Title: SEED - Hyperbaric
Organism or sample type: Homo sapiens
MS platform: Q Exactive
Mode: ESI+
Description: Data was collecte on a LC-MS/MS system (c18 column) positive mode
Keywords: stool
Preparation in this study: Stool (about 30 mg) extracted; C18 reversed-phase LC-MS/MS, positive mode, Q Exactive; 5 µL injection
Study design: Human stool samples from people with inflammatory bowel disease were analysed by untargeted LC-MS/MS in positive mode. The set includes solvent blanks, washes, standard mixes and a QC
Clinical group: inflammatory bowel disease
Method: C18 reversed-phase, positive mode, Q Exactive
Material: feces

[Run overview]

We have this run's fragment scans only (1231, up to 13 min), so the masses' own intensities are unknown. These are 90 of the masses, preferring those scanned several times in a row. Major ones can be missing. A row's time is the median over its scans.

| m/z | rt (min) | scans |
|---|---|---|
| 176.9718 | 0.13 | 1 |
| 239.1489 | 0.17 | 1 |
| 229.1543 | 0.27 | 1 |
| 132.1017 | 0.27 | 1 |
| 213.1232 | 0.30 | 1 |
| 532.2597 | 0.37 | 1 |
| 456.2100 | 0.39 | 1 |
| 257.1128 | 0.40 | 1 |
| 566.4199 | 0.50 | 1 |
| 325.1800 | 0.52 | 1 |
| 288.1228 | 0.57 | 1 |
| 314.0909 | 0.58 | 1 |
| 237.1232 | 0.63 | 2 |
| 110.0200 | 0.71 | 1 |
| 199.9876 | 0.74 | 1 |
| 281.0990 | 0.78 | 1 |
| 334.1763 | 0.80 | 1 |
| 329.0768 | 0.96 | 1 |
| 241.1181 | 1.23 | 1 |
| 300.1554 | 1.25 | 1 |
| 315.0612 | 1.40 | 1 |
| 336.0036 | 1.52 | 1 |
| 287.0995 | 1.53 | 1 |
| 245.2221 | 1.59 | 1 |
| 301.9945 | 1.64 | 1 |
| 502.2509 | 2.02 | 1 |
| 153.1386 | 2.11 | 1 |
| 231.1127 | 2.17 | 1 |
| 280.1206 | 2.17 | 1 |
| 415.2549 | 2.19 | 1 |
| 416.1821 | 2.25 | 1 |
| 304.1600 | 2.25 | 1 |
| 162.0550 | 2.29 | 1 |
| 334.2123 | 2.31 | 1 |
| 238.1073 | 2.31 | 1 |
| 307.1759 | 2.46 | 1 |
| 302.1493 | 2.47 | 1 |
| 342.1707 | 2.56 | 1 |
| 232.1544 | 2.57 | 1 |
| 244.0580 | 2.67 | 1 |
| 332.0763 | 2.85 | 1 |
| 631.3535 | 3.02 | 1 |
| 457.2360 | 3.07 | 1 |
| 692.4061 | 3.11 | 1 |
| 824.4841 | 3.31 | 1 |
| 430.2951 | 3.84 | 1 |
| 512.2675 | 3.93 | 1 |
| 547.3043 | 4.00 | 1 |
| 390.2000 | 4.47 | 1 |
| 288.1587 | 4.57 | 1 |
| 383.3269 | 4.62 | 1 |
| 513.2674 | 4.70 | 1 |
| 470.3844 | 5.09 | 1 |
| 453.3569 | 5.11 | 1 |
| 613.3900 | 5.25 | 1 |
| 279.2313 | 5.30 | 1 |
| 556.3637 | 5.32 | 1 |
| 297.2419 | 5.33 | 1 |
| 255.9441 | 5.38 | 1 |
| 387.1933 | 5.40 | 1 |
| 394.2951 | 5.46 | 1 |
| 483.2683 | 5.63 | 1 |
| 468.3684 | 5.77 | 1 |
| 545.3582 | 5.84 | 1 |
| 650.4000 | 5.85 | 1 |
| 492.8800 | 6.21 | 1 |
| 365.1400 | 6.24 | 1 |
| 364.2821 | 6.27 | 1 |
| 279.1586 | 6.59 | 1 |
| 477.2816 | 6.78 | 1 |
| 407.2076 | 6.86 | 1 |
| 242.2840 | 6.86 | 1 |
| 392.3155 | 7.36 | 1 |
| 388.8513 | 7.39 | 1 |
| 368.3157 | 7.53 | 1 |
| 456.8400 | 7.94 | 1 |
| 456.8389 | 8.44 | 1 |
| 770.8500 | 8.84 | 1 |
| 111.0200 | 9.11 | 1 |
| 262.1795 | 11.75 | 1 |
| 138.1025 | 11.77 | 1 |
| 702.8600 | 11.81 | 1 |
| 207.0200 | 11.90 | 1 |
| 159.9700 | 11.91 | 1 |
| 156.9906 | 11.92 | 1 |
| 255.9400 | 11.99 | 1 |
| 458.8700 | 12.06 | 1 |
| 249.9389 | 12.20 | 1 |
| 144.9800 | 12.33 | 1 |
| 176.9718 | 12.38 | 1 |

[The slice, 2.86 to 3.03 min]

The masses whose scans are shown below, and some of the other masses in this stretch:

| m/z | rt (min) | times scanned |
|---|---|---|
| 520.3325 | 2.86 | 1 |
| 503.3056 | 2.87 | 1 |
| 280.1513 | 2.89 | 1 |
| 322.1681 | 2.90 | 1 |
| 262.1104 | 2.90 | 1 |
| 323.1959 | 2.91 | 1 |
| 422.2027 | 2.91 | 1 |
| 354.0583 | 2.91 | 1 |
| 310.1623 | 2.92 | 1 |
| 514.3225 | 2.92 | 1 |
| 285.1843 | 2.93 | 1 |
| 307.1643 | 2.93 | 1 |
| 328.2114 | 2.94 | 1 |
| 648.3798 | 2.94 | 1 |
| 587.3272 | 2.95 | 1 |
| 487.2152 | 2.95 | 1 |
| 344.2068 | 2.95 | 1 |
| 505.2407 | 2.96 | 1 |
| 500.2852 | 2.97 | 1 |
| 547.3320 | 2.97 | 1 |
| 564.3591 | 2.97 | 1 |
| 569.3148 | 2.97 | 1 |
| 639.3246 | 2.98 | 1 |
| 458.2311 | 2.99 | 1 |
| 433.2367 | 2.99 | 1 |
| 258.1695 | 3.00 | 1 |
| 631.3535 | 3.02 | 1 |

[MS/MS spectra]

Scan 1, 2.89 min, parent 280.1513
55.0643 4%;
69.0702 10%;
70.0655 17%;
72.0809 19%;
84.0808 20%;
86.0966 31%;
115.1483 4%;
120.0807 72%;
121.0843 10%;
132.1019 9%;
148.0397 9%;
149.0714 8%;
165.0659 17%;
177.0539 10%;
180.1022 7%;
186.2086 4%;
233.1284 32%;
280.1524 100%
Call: Small ions: 132.1019 C6H14NO2+, 115.1483 C8H19+, 86.0966 C5H12N+, 84.0808 C5H10N+, 72.0809 C4H10N+, 70.0655 C4H8N+, 69.0702 C5H9+. Often a marker: 86.0966 (leucine or isoleucine immonium), 84.0808 (lysine or pipecolate immonium), 70.0655 (proline immonium); isomers are possible.

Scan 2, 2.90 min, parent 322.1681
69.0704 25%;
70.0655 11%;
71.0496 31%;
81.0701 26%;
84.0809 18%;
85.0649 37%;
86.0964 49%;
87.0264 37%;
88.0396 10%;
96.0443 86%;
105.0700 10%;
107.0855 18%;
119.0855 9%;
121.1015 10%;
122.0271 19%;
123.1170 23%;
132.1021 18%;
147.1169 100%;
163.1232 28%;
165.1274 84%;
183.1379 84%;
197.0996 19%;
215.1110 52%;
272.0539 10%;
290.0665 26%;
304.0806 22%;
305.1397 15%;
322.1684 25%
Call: Likely formula C14H27NO5S ([M+H]+, ion C14H28NO5S+). Estimated probability 0.94. Likely class: Carboxylic acids and derivatives.
Assigned peaks:
- 69.0704: C5H9+
- 70.0655: C4H8N+
- 71.0496: C4H7O+
- 81.0701: C6H9+
- 84.0809: C5H10N+
- 85.0649: C5H9O+
- 86.0964: C5H12N+
- 87.0264: C4H7S+
- 88.0396: C3H6NO2+
- 96.0443: C5H6NO+
- 105.0700: C8H9+
- 107.0855: C8H11+
- 119.0855: C9H11+
- 121.1015: C9H13+
- 122.0271: C3H8NO2S+
- 123.1170: C9H15+
- 132.1021: C6H14NO2+
- 147.1169: C11H15+
- 165.1274: C11H17O+
- 183.1379: C11H19O2+
- 197.0996: C11H17OS+
- 215.1110: C11H19O2S+
- 322.1684: C14H28NO5S+ (precursor)

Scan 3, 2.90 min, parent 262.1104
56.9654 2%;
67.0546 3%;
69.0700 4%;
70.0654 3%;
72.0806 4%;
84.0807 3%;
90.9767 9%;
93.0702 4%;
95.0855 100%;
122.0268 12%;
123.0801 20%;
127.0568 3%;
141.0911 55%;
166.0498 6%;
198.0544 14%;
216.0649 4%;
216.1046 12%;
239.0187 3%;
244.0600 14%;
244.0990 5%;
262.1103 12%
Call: Likely formula C11H19NO4S ([M+H]+, ion C11H20NO4S+). Estimated probability 0.91. Likely class: Carboxylic acids and derivatives.
Assigned peaks:
- 69.0700: C5H9+
- 95.0855: C7H11+
- 122.0268: C3H8NO2S+
- 123.0801: C8H11O+
- 141.0911: C8H13O2+
- 166.0498: C8H8NO3+
- 216.1046: C10H18NO2S+
- 262.1103: C11H20NO4S+ (precursor)

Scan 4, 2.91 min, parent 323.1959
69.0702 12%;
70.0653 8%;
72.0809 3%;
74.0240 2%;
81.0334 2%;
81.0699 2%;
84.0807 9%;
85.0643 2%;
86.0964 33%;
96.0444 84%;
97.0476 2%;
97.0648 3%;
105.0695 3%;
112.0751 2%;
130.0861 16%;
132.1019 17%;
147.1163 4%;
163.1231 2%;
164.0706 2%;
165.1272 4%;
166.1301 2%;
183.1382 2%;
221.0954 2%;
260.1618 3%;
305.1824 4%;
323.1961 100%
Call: The ion is C17H27N2O4+. Estimated probability 0.92. Likely class: Carboxylic acids and derivatives.
Assigned peaks:
- 69.0702: C5H9+
- 70.0653: C4H8N+
- 84.0807: C5H10N+
- 86.0964: C5H12N+
- 96.0444: C5H6NO+
- 130.0861: C6H12NO2+
- 132.1019: C6H14NO2+
- 147.1163: C11H15+
- 165.1272: C11H17O+
- 323.1961: C17H27N2O4+ (precursor)

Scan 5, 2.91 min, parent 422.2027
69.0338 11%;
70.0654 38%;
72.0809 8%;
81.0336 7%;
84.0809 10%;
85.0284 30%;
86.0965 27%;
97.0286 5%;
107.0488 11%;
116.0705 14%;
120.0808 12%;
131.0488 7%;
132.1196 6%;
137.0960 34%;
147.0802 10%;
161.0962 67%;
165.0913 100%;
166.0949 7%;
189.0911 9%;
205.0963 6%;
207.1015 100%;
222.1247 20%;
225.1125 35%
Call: The ion is C18H32NO10+. Estimated probability 0.98.
Assigned peaks:
- 69.0338: C4H5O+
- 81.0336: C5H5O+
- 85.0284: C4H5O2+
- 97.0286: C5H5O2+
- 107.0488: C7H7O+
- 131.0488: C9H7O+
- 137.0960: C9H13O+
- 147.0802: C10H11O+
- 161.0962: C11H13O+
- 165.0913: C10H13O2+
- 189.0911: C12H13O2+
- 207.1015: C12H15O3+
- 222.1247: C13H18O3+•
- 225.1125: C12H17O4+

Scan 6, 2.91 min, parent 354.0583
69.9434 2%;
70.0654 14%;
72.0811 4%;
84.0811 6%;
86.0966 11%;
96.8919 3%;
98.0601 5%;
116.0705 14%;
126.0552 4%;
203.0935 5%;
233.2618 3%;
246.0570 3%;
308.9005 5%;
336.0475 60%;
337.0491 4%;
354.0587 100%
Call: The ion is C16H13NNaO7+. This ion alone may not settle the call. Estimated probability 0.97.
Assigned peaks:
- 70.0654: C4H8N+
- 98.0601: C5H8NO+
- 126.0552: C6H8NO2+
- 336.0475: C16H11NNaO6+
- 354.0587: C16H13NNaO7+ (precursor)

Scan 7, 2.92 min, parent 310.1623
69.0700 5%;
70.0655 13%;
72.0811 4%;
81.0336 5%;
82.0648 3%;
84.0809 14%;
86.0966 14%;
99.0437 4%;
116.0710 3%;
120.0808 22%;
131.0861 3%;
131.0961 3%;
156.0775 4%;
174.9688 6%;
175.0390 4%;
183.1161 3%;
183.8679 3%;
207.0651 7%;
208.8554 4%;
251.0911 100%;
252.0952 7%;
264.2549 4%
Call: Small ions: 120.0808 C8H10N+, 86.0966 C5H12N+, 84.0809 C5H10N+, 70.0655 C4H8N+. Often a marker: 120.0808 (phenylalanine immonium); isomers are possible.

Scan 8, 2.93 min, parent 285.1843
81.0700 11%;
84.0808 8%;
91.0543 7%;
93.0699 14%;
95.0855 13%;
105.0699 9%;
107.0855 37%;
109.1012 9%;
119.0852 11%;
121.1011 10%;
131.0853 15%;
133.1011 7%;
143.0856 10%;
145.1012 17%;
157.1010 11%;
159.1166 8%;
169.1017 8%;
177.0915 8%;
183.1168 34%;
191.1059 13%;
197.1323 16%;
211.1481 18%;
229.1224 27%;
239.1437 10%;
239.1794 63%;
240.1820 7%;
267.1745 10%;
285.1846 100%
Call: Neutral losses: H2O to 267.1745, CH2O2 to 239.1794, C2H6O to 239.1437, C4H8 to 229.1224. Small ions: 169.1017 C13H13+, 159.1166 C12H15+, 157.1010 C12H13+, 145.1012 C11H13+, 143.0856 C11H11+, 133.1011 C10H13+, 131.0853 C10H11+, 121.1011 C9H13+, 119.0852 C9H11+, 109.1012 C8H13+, 107.0855 C8H11+, 105.0699 C8H9+, 95.0855 C7H11+, 93.0699 C7H9+, 91.0543 C7H7+, 84.0808 C5H10N+, 81.0700 C6H9+.

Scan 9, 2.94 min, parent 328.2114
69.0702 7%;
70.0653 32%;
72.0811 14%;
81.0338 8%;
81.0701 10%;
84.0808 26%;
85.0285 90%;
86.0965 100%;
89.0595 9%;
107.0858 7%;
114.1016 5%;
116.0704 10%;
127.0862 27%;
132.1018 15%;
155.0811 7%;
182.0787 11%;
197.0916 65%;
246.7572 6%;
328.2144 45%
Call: Tentative composition C17H30NO5+. This ion alone may not settle the call. Estimated probability 0.72.
Assigned peaks:
- 69.0702: C5H9+
- 70.0653: C4H8N+
- 72.0811: C4H10N+
- 81.0338: C5H5O+
- 81.0701: C6H9+
- 84.0808: C5H10N+
- 85.0285: C4H5O2+
- 86.0965: C5H12N+
- 107.0858: C8H11+
- 116.0704: C5H10NO2+
- 132.1018: C6H14NO2+
- 328.2144: C17H30NO5+ (precursor)

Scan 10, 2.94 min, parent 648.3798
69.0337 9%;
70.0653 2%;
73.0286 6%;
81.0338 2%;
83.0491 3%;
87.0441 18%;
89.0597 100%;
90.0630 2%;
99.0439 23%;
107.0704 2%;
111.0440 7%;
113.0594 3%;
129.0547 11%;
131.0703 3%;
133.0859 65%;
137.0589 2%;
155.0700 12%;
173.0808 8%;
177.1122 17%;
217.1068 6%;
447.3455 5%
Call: Likely formula C28H54O15 ([M+NH4]+, ion C28H58NO15+). Estimated probability 0.94.
Structure candidates for C28H54O15 [M+NH4]+, most likely first:
- OCCOCCOCCOCCOCCOCCOC1COC2C(OCCOCCOCCOCCOCCO)COC12 (in silico), p=0.14
- not listed, p=0.86
Assigned peaks:
- 69.0337: C4H5O+
- 73.0286: C3H5O2+
- 87.0441: C4H7O2+
- 89.0597: C4H9O2+
- 99.0439: C5H7O2+
- 111.0440: C6H7O2+
- 129.0547: C6H9O3+
- 133.0859: C6H13O3+
- 155.0700: C8H11O3+
- 173.0808: C8H13O4+
- 177.1122: C8H17O4+
- 217.1068: C10H17O5+

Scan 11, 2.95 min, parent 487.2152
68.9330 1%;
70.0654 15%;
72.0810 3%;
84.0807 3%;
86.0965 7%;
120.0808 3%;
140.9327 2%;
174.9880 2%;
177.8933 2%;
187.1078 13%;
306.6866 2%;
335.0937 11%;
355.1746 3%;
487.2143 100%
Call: Likely formula C22H32N4O7 ([M+Na]+, ion C22H32N4NaO7+). This ion alone may not settle the call. Estimated probability 0.74.
Assigned peaks:
- 70.0654: C4H8N+
- 72.0810: C4H10N+
- 84.0807: C5H10N+
- 86.0965: C5H12N+
- 120.0808: C8H10N+
- 174.9880: C5H3O7+
- 187.1078: C8H15N2O3+
- 355.1746: C17H24N4NaO3+
- 487.2143: C22H32N4NaO7+ (precursor)

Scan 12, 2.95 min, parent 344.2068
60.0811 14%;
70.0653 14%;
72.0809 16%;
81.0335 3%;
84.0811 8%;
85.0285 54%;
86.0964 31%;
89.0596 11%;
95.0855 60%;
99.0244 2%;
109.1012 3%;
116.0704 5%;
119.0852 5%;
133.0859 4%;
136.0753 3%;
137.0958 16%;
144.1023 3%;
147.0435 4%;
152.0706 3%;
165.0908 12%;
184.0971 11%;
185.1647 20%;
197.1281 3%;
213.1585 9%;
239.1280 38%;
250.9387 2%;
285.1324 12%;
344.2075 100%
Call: [M+H]+ of CAR 10:2;O2, C17H29NO6 (rule-based lipid annotation).
Assigned peaks:
- 60.0811: C3H10N+
- 70.0653: C4H8N+
- 72.0809: C4H10N+
- 81.0335: C5H5O+
- 84.0811: C5H10N+
- 85.0285: C4H5O2+
- 86.0964: C5H12N+
- 89.0596: C4H9O2+
- 95.0855: C7H11+
- 109.1012: C8H13+
- 116.0704: C5H10NO2+
- 119.0852: C9H11+
- 133.0859: C6H13O3+
- 136.0753: C8H10NO+
- 137.0958: C9H13O+
- 144.1023: C7H14NO2+
- 147.0435: C9H7O2+
- 152.0706: C8H10NO2+
- 165.0908: C10H13O2+
- 184.0971: C9H14NO3+
- 239.1280: C13H19O4+
- 285.1324: C14H21O6+
- 344.2075: C17H30NO6+ (precursor)

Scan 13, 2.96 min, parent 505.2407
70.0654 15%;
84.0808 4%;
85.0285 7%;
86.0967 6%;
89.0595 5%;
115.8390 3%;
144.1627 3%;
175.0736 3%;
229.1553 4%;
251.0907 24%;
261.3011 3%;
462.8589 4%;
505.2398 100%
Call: Small ions: 89.0595 C4H9O2+, 86.0967 C5H12N+, 85.0285 C4H5O2+, 84.0808 C5H10N+, 70.0654 C4H8N+. Often a marker: 89.0595 (polyethylene glycol unit), 86.0967 (leucine or isoleucine immonium), 84.0808 (lysine or pipecolate immonium); isomers are possible.

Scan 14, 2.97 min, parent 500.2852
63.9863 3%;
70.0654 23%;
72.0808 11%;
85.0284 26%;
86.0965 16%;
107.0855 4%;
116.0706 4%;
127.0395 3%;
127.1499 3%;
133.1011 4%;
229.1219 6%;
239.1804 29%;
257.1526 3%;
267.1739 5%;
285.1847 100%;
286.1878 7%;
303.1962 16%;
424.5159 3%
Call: Tentative composition C25H42NO9+. Estimated probability 0.80.
Assigned peaks:
- 85.0284: C4H5O2+
- 133.1011: C10H13+
- 229.1219: C15H17O2+
- 239.1804: C18H23+
- 267.1739: C19H23O+
- 303.1962: C19H27O3+

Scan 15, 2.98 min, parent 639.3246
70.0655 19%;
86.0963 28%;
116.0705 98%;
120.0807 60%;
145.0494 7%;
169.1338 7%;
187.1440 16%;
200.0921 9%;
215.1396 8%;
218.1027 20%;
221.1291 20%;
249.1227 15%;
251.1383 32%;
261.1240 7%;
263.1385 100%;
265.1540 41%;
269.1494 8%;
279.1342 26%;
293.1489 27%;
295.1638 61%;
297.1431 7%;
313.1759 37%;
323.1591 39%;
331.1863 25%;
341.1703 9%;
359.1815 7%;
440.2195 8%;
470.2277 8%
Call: Likely formula C30H46N4O11 ([M+H]+, ion C30H47N4O11+). Estimated probability 0.96. Likely class: Carboxylic acids and derivatives.
Structure candidates for C30H46N4O11 [M+H]+, most likely first:
- CC(C)CC(NC(=O)C(NCC(=O)C(O)C(O)C(O)CO)C(C)O)C(=O)NC(Cc1ccccc1)C(=O)N1CCCC1C(=O)O (in silico), p=0.18
- not listed, p=0.82
Assigned peaks:
- 70.0655: C4H8N+
- 86.0963: C5H12N+
- 116.0705: C5H10NO2+
- 120.0807: C8H10N+
- 145.0494: C6H9O4+
- 169.1338: C9H17N2O+
- 187.1440: C9H19N2O2+
- 200.0921: C9H14NO4+
- 215.1396: C10H19N2O3+
- 218.1027: C9H16NO5+
- 221.1291: C12H17N2O2+
- 249.1227: C13H17N2O3+
- 251.1383: C13H19N2O3+
- 261.1240: C14H17N2O3+
- 263.1385: C14H19N2O3+
- 265.1540: C14H21N2O3+
- 269.1494: C13H21N2O4+
- 279.1342: C14H19N2O4+
- 293.1489: C15H21N2O4+
- 313.1759: C15H25N2O5+
- 323.1591: C16H23N2O5+
- 331.1863: C15H27N2O6+
- 341.1703: C16H25N2O6+
- 359.1815: C16H27N2O7+

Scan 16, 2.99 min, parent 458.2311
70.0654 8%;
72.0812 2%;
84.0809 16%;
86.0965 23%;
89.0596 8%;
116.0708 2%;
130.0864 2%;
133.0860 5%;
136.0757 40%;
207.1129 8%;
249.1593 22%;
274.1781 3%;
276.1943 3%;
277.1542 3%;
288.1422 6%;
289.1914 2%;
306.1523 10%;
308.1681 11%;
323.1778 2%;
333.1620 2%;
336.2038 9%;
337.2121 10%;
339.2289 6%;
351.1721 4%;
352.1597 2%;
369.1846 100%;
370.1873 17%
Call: Candidate ion formulas, none certain: C21H36N3O6S+ 0.12. Small ions: 136.0757 C8H10NO+, 89.0596 C4H9O2+, 86.0965 C5H12N+, 84.0809 C5H10N+, 70.0654 C4H8N+. Often a marker: 136.0757 (tyrosine immonium), 86.0965 (leucine or isoleucine immonium), 84.0809 (lysine or pipecolate immonium); isomers are possible.

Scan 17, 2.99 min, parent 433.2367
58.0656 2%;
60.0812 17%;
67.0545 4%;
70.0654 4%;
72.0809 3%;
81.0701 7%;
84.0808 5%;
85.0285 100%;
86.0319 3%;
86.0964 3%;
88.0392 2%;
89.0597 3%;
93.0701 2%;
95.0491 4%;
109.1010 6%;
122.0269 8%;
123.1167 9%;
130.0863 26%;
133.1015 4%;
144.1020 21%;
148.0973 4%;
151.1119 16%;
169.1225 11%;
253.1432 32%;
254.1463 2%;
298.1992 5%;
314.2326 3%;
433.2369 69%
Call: Likely formula C20H36N2O6S ([M+H]+, ion C20H37N2O6S+). Estimated probability 0.93.
Structure candidates for C20H36N2O6S [M+H]+, most likely first:
- CCCCCC=CC(CC(=O)OC(CC(=O)[O-])C[N+](C)(C)C)SCC(N)C(=O)O (in silico), p=0.14
- CCCCCC=CC(CC(=O)OC(CCC(=O)[O-])[N+](C)(C)C)SCC(N)C(=O)O (in silico), p=0.03
- not listed, p=0.83
Assigned peaks:
- 60.0812: C3H10N+
- 81.0701: C6H9+
- 84.0808: C5H10N+
- 85.0285: C4H5O2+
- 109.1010: C8H13+
- 122.0269: C3H8NO2S+
- 123.1167: C9H15+
- 130.0863: C6H12NO2+
- 133.1015: C10H13+
- 144.1020: C7H14NO2+
- 148.0973: C6H14NO3+
- 151.1119: C10H15O+
- 169.1225: C10H17O2+
- 253.1432: C14H21O4+
- 433.2369: C20H37N2O6S+ (precursor)

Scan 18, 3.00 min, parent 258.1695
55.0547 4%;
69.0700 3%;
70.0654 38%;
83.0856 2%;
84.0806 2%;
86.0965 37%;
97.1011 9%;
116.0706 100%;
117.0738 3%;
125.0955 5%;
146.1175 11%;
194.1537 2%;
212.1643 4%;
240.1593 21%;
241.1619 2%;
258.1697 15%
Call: Likely formula C13H23NO4 ([M+H]+, ion C13H24NO4+). Estimated probability 0.98. Likely class: Carboxylic acids and derivatives.
Structure candidates for C13H23NO4 [M+H]+, most likely first:
- CCCCCC(O)CC(=O)N1CCCC1C(=O)O (in silico), p=0.15
- not listed, p=0.85
Assigned peaks:
- 55.0547: C4H7+
- 70.0654: C4H8N+
- 86.0965: C5H12N+
- 97.1011: C7H13+
- 116.0706: C5H10NO2+
- 125.0955: C8H13O+
- 146.1175: C7H16NO2+
- 240.1593: C13H22NO3+
- 258.1697: C13H24NO4+ (precursor)

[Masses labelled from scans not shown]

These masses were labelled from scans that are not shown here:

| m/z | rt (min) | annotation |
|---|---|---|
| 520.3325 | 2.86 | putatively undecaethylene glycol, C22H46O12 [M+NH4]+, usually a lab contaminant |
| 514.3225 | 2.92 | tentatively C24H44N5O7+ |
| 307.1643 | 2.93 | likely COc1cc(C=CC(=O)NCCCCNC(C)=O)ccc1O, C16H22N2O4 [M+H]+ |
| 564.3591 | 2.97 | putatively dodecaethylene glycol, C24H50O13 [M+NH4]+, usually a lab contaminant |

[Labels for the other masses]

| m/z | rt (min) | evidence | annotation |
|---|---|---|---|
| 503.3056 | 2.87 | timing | probably [M+H]+ of the molecule that gives 520.3325 (putatively undecaethylene glycol), usually a lab contaminant |
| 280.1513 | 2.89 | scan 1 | unknown |
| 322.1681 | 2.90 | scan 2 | probably C14H27NO5S [M+H]+ |
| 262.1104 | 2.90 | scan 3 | probably C11H19NO4S [M+H]+ |
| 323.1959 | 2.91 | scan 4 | C17H27N2O4+ |
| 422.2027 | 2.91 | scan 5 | C18H32NO10+ |
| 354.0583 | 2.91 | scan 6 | probably C16H13NNaO7+ |
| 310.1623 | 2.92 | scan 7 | unknown |
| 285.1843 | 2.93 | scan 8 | unknown |
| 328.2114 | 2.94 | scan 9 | tentatively C17H30NO5+ |
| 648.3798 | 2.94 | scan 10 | probably C28H54O15 [M+NH4]+, in a PEG-type series, so probably a contaminant |
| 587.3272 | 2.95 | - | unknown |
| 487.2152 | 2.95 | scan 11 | probably C22H32N4O7 [M+Na]+ |
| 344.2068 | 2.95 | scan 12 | CAR 10:2;O2, C17H29NO6 [M+H]+ |
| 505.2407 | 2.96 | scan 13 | unknown |
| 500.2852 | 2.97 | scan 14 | tentatively C25H42NO9+ |
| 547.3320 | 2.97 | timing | probably [M+H]+ of the molecule that gives 564.3591 (putatively dodecaethylene glycol), usually a lab contaminant |
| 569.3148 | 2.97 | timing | probably [M+Na]+ of the molecule that gives 564.3591 (putatively dodecaethylene glycol), usually a lab contaminant |
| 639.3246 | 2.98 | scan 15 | probably C30H46N4O11 [M+H]+ |
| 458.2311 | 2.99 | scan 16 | unknown |
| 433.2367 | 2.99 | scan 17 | probably C20H36N2O6S [M+H]+ |
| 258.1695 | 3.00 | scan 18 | probably C13H23NO4 [M+H]+ |
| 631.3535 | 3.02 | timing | probably [M+H]+ of the molecule that gives 648.3798 (C28H54O15), in a PEG-type series, so probably a contaminant |

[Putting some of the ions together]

- At 2.86 min, 2 masses probably come from one molecule, putatively undecaethylene glycol (C22H46O12), usually a lab contaminant: 520.3325 [M+NH4]+ and 503.3056 [M+H]+.
- At 2.94 min, 2 masses probably come from one molecule, C28H54O15, in a PEG-type series, so probably a contaminant: 648.3798 [M+NH4]+ and 631.3535 [M+H]+.
- At 2.97 min, 3 masses probably come from one molecule, putatively dodecaethylene glycol (C24H50O13), usually a lab contaminant: 564.3591 [M+NH4]+, 547.3320 [M+H]+ and 569.3148 [M+Na]+.